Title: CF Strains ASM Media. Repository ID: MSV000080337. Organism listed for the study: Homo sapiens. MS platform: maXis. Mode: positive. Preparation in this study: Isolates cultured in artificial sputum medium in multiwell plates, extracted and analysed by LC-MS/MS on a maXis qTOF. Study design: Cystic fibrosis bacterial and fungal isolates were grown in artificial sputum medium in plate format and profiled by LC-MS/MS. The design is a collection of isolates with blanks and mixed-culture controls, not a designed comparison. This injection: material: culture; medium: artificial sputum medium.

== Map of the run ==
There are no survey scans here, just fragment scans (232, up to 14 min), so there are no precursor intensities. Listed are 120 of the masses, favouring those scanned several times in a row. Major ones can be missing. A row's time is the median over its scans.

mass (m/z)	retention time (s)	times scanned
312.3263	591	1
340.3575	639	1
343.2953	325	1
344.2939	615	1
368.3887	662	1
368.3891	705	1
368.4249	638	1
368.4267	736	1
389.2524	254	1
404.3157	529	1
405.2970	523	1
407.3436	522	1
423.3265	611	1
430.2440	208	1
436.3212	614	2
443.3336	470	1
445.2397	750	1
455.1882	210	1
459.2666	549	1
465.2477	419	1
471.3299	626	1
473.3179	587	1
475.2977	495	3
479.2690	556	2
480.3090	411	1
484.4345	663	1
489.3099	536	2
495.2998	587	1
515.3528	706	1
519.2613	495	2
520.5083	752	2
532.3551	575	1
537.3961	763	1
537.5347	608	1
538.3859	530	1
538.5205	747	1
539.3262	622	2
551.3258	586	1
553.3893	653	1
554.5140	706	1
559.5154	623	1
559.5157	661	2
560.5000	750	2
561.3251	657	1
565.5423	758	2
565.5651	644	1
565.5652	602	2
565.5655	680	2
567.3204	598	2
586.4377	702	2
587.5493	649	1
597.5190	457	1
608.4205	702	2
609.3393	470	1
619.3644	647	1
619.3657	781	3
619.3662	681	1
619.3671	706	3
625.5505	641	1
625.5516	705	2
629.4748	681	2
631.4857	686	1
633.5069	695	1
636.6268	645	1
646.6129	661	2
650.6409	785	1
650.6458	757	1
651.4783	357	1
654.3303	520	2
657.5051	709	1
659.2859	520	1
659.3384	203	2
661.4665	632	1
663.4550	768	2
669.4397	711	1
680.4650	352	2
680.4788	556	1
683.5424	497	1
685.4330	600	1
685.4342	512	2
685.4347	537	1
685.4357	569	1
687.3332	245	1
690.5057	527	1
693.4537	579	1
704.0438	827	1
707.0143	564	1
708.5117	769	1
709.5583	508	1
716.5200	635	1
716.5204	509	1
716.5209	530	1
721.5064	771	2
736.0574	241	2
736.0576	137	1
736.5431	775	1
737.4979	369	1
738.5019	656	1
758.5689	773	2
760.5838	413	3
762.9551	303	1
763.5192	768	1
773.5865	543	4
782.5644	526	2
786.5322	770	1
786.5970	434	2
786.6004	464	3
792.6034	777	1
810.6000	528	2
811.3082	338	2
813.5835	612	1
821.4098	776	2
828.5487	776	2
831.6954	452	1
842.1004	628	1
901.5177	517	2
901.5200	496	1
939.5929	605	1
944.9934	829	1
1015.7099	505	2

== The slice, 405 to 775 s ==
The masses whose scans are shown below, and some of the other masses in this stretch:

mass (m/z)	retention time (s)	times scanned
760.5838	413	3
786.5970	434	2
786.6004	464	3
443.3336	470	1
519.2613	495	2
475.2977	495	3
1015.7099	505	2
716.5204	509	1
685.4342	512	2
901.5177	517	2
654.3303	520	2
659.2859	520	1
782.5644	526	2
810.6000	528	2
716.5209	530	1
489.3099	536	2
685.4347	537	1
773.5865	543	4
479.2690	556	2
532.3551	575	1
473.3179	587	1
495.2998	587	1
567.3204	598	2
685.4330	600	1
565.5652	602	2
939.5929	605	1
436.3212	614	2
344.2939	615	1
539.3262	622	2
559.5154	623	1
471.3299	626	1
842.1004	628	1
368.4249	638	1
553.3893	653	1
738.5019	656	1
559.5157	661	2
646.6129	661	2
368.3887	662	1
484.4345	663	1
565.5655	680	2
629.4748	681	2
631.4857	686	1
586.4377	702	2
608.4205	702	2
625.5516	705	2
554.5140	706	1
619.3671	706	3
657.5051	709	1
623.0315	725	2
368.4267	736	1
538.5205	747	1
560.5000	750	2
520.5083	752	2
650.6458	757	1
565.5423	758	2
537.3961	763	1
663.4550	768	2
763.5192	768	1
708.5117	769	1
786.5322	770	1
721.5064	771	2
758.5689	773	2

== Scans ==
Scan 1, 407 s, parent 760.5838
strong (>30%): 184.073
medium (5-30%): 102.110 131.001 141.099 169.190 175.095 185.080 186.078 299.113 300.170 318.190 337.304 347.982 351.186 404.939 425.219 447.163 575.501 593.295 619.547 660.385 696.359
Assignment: Fragment formulas: 575.501 C37H67O4+, 185.080 C9H13O4+, 184.073 C5H15NO4P+. phosphatidylcholine; PC 34:1; C42H82NO8P; [M+H]+. Sum composition; the individual chains are not resolved.

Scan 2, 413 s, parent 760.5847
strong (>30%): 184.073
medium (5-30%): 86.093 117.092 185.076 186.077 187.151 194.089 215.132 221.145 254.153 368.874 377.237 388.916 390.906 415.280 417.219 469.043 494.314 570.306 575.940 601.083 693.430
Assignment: Assigned product ions: 415.280 C19H44O7P+, 184.073 C5H15NO4P+, 117.092 C6H13O2+. PC 34:1, C42H82NO8P, [M+H]+; phosphatidylcholine by its class-specific fragments.

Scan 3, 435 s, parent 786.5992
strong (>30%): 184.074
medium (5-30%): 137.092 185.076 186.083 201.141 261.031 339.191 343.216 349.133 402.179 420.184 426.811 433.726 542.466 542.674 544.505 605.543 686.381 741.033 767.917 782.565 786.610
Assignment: Level 3: PC 36:2 | C44H84NO8P | [M+H]+.

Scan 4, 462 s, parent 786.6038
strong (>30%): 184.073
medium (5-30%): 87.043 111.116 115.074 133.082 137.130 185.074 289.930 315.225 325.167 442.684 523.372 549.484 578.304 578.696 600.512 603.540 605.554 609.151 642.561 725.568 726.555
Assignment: Peaks explained: 600.512 C35H71NO4P+, 184.073 C5H15NO4P+, 111.116 C8H15+, 87.043 C4H7O2+. phosphatidylcholine; PC 36:2; C44H84NO8P; [M+H]+.

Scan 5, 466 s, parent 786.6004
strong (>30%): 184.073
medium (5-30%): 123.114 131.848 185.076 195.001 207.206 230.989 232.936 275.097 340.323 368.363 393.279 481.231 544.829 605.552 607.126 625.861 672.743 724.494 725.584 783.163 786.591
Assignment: Peaks explained: 605.552 C39H73O4+, 340.323 C21H42NO2+, 184.073 C5H15NO4P+. Lipid: PC 36:2 (C44H84NO8P, [M+H]+).

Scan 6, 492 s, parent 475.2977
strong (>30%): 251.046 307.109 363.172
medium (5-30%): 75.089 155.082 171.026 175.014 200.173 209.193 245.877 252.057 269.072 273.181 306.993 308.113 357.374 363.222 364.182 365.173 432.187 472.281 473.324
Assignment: Assigned product ions: 363.172 C20H28O4P+, 307.109 C16H20O4P+, 251.046 C12H12O4P+, 155.082 C5H16O3P+. [M+H]+ of C28H43O4P; best candidate, uncertain: bis(2,4-ditert-butylphenyl) hydrogen phosphate, CC(C)(C)c1ccc(OP(=O)(O)Oc2ccc(C(C)(C)C)cc2C(C)(C)C)c(C(C)(C)C)c1. (p = 0.66). Likely class: Organic phosphoric acids and derivatives.
Chance of each structure for C28H43O4P [M+H]+:
0.66 bis(2,4-ditert-butylphenyl) hydrogen phosphate, CC(C)(C)c1ccc(OP(=O)(O)Oc2ccc(C(C)(C)C)cc2C(C)(C)C)c(C(C)(C)C)c1
0.34 something else

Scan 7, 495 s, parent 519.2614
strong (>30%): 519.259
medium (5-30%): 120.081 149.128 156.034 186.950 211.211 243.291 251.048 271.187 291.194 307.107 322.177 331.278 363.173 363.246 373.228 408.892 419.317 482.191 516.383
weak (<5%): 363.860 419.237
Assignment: Elutes with scan 6, and the two masses fit one molecule, C28H43O4P, as [M+H]+ there and [M+2Na-H]+ here. Without that clue: Fragments with one fitting formula: 149.128 C6H17N2O2+, 120.081 C8H10N+. Commonly read as 120.081 (phenylalanine immonium), though other structures fit.

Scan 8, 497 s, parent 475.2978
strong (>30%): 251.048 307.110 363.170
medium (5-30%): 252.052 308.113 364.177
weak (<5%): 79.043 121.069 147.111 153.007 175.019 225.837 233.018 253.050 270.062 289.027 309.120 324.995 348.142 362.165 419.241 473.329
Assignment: Peaks explained: 363.170 C20H28O4P+, 307.110 C16H20O4P+. C28H44O4P+; most likely C28H43O4P as [M+H]+. No structure assigned. (p = 0.86)

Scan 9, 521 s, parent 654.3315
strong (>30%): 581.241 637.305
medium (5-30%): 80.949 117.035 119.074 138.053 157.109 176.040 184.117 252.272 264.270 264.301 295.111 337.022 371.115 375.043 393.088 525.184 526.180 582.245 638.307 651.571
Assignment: Precursor loses NH3 to 637.305. Best ion formula, uncertain: C33H54NO8P2+. This spectrum alone may not be enough to confirm it. (p = 0.69).
Chance of each structure for C33H50O8P2 [M+NH4]+:
0.34 CC(C)(C)c1ccc(OP2(=O)OCC3(CO2)COP(=O)(Oc2ccc(C(C)(C)C)cc2C(C)(C)C)OC3)c(C(C)(C)C)c1
0.66 something else

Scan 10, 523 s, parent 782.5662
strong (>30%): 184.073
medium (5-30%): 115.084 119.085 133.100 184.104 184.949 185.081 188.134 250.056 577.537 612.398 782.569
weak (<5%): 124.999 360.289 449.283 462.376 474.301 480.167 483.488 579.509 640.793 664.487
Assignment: Fragments: 612.398 C33H59NO7P+, 185.081 C9H13O4+, 184.949 C2H2O8P+, 184.073 C5H15NO4P+, 133.100 C10H13+, 119.085 C9H11+. C44H81NO8P+; most likely C44H80NO8P as [M+H]+. No structure assigned. (p = 1.00)

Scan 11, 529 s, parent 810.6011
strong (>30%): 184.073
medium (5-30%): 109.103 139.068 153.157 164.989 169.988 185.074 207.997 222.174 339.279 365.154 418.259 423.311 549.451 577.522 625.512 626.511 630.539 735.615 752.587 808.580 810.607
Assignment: Fragments are those of a phosphatidylcholine. Mass fits PC 38:4, C46H84NO8P, as [M+H]+.

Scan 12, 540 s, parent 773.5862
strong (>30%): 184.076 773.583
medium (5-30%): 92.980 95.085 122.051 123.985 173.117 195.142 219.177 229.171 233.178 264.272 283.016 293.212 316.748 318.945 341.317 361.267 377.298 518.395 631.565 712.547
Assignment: C42H82N2O8P+; most likely C42H78NO8P as [M+NH4]+. No structure assigned. This scan alone may not settle the call. (p = 0.72)

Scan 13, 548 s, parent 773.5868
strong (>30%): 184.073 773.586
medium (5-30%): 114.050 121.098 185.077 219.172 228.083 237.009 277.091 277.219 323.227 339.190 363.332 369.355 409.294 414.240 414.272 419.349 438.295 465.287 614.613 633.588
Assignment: C42H82N2O8P+; most likely C42H78NO8P as [M+NH4]+. No structure assigned. This scan alone may not settle the call. (p = 0.75)

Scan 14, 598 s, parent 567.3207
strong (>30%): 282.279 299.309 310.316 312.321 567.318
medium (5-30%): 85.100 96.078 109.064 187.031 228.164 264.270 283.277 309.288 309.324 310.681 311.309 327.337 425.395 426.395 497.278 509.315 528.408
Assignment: Fragments with one fitting formula: 85.100 C6H13+.

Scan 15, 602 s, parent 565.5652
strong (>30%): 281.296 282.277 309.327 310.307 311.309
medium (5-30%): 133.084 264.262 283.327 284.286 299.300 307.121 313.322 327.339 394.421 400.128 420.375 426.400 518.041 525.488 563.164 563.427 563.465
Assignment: Assigned ions: 327.339 C20H43N2O+, 313.322 C19H41N2O+, 309.327 C20H41N2+, 282.277 C18H36NO+, 281.296 C18H37N2+. Best ion formula, uncertain: C36H73N2O2+. Much of the strong signal is not assigned to this ion.

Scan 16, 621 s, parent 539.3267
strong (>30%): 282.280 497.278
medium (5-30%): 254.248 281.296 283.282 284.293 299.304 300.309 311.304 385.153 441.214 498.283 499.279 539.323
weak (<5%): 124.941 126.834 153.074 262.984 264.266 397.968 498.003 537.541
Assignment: Precursor loses C3H6 to 497.278. Best ion formula, uncertain: C31H49NaO4P+. Another ion of the same compound would help confirm this.

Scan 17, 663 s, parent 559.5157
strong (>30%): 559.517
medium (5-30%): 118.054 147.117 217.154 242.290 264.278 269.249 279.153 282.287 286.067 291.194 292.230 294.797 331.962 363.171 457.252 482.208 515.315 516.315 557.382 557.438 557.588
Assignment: Best ion formula, uncertain: C34H68N2NaO2+. Another ion of the same compound would help confirm this.

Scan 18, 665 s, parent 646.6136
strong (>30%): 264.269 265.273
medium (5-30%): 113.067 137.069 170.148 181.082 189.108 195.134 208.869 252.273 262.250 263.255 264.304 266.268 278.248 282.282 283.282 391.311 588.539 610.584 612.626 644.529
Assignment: ceramide; Cer 18:1;O2/24:2; C42H79NO3; [M+H]+.

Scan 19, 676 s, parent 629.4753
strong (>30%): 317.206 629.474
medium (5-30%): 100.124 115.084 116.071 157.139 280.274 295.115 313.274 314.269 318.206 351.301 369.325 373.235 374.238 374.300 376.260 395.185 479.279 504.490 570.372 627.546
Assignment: Assigned product ions: 373.235 C21H34NaO4+, 317.206 C18H30NaO3+, 313.274 C19H37O3+, 295.115 C13H20NaO6+. Best ion formula, uncertain: C37H66NaO6+.

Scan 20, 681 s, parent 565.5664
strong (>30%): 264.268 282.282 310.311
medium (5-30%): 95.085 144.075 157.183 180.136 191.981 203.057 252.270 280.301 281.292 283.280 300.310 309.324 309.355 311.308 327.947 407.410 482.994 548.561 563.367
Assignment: Best ion formula, uncertain: C36H73N2O2+. This scan alone may not settle the call. Much of the strong signal is not assigned to this ion.

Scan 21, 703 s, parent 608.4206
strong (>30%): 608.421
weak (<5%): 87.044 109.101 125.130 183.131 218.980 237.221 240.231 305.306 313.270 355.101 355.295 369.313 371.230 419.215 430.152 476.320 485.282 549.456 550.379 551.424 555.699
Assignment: Best ion formula, uncertain: C38H55N3NaO2+. Another ion of the same compound would help confirm this.

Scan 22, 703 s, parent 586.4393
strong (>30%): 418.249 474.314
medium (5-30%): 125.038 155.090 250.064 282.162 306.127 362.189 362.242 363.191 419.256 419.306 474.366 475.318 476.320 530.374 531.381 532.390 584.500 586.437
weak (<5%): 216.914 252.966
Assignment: Precursor loses C4H8 to 530.374. Fragment formulas: 532.390 C32H55NO3P+, 530.374 C32H53NO3P+, 474.314 C28H45NO3P+, 418.249 C24H37NO3P+, 362.189 C20H29NO3P+. C36H61NO3P+; most likely C36H60NO3P as [M+H]+. No structure assigned. (p = 0.78).
Chance of each structure for C36H60NO3P [M+H]+:
0.11 CCCCN(CCCC)P(=O)(Oc1ccc(C(C)(C)C)cc1C(C)(C)C)Oc1ccc(C(C)(C)C)cc1C(C)(C)C (in silico)
0.03 CC(C)(C)c1cc(C(C)(C)C)c(OP(N)(=O)Oc2c(C(C)(C)C)cc(C(C)(C)C)cc2C(C)(C)C)c(C(C)(C)C)c1 (in silico)
0.86 something else

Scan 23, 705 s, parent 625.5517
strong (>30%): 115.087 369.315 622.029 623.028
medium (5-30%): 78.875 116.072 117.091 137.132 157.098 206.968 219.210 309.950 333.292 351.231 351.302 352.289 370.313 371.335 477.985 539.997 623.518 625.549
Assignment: Fragments with one fitting formula: 116.072 C5H10NO2+, 115.087 C5H11N2O+.

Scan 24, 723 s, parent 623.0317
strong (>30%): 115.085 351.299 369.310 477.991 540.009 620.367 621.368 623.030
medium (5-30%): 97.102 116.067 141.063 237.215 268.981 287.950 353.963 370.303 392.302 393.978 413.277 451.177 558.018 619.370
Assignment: Fragments with one fitting formula: 115.085 C5H11N2O+, 97.102 C7H13+.

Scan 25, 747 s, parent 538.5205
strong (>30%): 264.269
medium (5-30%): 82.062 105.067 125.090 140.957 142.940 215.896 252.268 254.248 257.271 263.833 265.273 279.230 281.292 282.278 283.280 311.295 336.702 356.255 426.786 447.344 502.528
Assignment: Assigned product ions: 311.295 C20H39O2+, 282.278 C18H36NO+, 279.230 C18H31O2+, 264.269 C18H34N+, 254.248 C16H32NO+, 252.268 C17H34N+. Fragments are those of a ceramide. Mass fits Cer 18:1;O2/16:0, C34H67NO3, as [M+H]+.

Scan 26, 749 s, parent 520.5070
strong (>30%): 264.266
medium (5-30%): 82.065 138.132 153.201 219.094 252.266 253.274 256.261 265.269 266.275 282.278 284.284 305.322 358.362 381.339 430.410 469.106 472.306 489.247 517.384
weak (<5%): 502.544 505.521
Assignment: Appears at about the same time as scan 25, and together they fit one molecule, C34H67NO3, as [M+H]+ there and [M+H-H2O]+ here. Fragment formulas: 305.322 C22H41+, 282.278 C18H36NO+, 82.065 C5H8N+. The fragments point to ceramide: Cer 18:1;O2/16:0, C34H67NO3, [M+H-H2O]+.

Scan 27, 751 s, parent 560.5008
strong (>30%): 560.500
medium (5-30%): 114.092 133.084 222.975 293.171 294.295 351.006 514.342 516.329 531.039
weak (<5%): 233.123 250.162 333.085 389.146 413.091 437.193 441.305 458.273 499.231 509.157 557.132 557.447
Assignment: Appears at about the same time as scan 25, and the two masses fit one molecule, C34H67NO3, as [M+H]+ there and [M+Na]+ here. So this ion is probably C34H67NNaO3+.

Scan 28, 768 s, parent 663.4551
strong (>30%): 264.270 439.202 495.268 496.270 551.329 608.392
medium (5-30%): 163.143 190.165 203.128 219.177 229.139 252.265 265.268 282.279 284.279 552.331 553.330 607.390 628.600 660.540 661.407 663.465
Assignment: Precursor loses C4H8 to 607.390. Assigned ions: 551.329 C34H48O4P+, 495.268 C30H40O4P+, 439.202 C26H32O4P+. Tentatively Tris(2,4-di-tert-butylphenyl)phosphate, CC(C)(C)c1ccc(OP(=O)(Oc2ccc(C(C)(C)C)cc2C(C)(C)C)Oc2ccc(C(C)(C)C)cc2C(C)(C)C)c(C(C)(C)C)c1 or a related isomer (C42H63O4P, [M+H]+).

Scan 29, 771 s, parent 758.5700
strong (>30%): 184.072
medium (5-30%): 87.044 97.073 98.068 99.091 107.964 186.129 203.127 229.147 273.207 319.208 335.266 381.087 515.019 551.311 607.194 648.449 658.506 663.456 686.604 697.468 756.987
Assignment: Peaks explained: 319.208 C23H27O+, 203.127 C10H19O4+, 184.072 C5H15NO4P+, 87.044 C4H7O2+. PC 34:2, C42H80NO8P, [M+H]+; phosphatidylcholine by its class-specific fragments.

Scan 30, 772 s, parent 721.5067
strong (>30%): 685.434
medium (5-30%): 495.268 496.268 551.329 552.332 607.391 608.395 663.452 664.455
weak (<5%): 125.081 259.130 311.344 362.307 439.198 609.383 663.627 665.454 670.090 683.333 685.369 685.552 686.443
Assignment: Best ion formula, uncertain: C44H70N2O4P+. Another ion of the same compound would help confirm this. (p = 0.79)

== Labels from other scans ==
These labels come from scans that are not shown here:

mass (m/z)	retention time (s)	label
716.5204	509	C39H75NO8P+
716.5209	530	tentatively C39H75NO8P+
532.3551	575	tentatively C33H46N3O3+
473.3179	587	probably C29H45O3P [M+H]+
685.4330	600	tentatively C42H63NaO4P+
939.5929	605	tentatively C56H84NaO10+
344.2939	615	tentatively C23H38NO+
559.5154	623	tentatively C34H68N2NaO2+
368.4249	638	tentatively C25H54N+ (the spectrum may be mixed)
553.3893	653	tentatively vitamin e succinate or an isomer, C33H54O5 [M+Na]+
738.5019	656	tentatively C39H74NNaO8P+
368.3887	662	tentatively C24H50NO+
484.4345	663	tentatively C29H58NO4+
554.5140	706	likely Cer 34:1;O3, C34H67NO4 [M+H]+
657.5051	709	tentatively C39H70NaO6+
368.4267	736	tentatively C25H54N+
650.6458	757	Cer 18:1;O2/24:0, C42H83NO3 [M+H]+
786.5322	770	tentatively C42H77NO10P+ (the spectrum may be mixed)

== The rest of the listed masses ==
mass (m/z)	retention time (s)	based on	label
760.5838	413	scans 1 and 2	PC 34:1, C42H82NO8P [M+H]+
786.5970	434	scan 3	PC 36:2, C44H84NO8P [M+H]+
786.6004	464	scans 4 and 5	PC 36:2, C44H84NO8P [M+H]+
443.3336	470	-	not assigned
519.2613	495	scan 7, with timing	probably [M+2Na-H]+ of the molecule that gives 475.2977 (C28H43O4P), usually a lab contaminant
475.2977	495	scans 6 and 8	tentatively bis(2,4-ditert-butylphenyl) hydrogen phosphate, C28H43O4P [M+H]+, usually a lab contaminant
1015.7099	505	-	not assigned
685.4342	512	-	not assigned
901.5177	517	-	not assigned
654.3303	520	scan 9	tentatively C33H54NO8P2+
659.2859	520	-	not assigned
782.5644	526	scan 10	probably C44H80NO8P [M+H]+
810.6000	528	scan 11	PC 38:4, C46H84NO8P [M+H]+
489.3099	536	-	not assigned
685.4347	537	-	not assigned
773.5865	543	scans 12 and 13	probably C42H78NO8P [M+NH4]+
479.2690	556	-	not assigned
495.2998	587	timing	probably [M+Na]+ of the molecule that gives 473.3179 (C29H45O3P)
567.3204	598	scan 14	not assigned
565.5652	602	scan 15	tentatively C36H73N2O2+ (the spectrum may be mixed)
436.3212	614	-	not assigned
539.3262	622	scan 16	tentatively C31H49NaO4P+
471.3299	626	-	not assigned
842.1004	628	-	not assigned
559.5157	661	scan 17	tentatively C34H68N2NaO2+
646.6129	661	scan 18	Cer 18:1;O2/24:2, C42H79NO3 [M+H]+
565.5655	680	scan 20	tentatively C36H73N2O2+ (the spectrum may be mixed)
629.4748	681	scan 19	tentatively C37H66NaO6+
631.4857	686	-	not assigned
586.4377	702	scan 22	probably C36H60NO3P [M+H]+
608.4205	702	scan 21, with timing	tentatively C38H55N3NaO2+, though it may just be [M+Na]+ of the molecule that gives 586.4377 (C36H60NO3P)
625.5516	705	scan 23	not assigned
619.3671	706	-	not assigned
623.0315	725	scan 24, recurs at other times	not assigned (perhaps background, or a peak's tail)
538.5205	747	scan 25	Cer 18:1;O2/16:0, C34H67NO3 [M+H]+
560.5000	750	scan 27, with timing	probably [M+Na]+ of the molecule that gives 538.5205 (Cer 18:1;O2/16:0)
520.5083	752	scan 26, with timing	probably [M+H-H2O]+ of the molecule that gives 538.5205 (Cer 18:1;O2/16:0)
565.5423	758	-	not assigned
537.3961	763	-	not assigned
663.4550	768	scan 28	tentatively Tris(2,4-di-tert-butylphenyl)phosphate or an isomer, C42H63O4P [M+H]+, usually a lab contaminant
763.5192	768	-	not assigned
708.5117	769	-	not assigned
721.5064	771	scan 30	tentatively C44H70N2O4P+
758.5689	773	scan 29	PC 34:2, C42H80NO8P [M+H]+

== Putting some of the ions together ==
- At 495 s, 2 masses probably come from one molecule, tentatively bis(2,4-ditert-butylphenyl) hydrogen phosphate (C28H43O4P), usually a lab contaminant: 475.2977 [M+H]+ and 519.2613 [M+2Na-H]+.
- At 587 s, 2 masses probably come from one molecule, C29H45O3P: 473.3179 [M+H]+ and 495.2998 [M+Na]+.
- At 747 s, 3 masses probably come from one molecule, Cer 18:1;O2/16:0 (C34H67NO3): 538.5205 [M+H]+, 560.5000 [M+Na]+ and 520.5083 [M+H-H2O]+.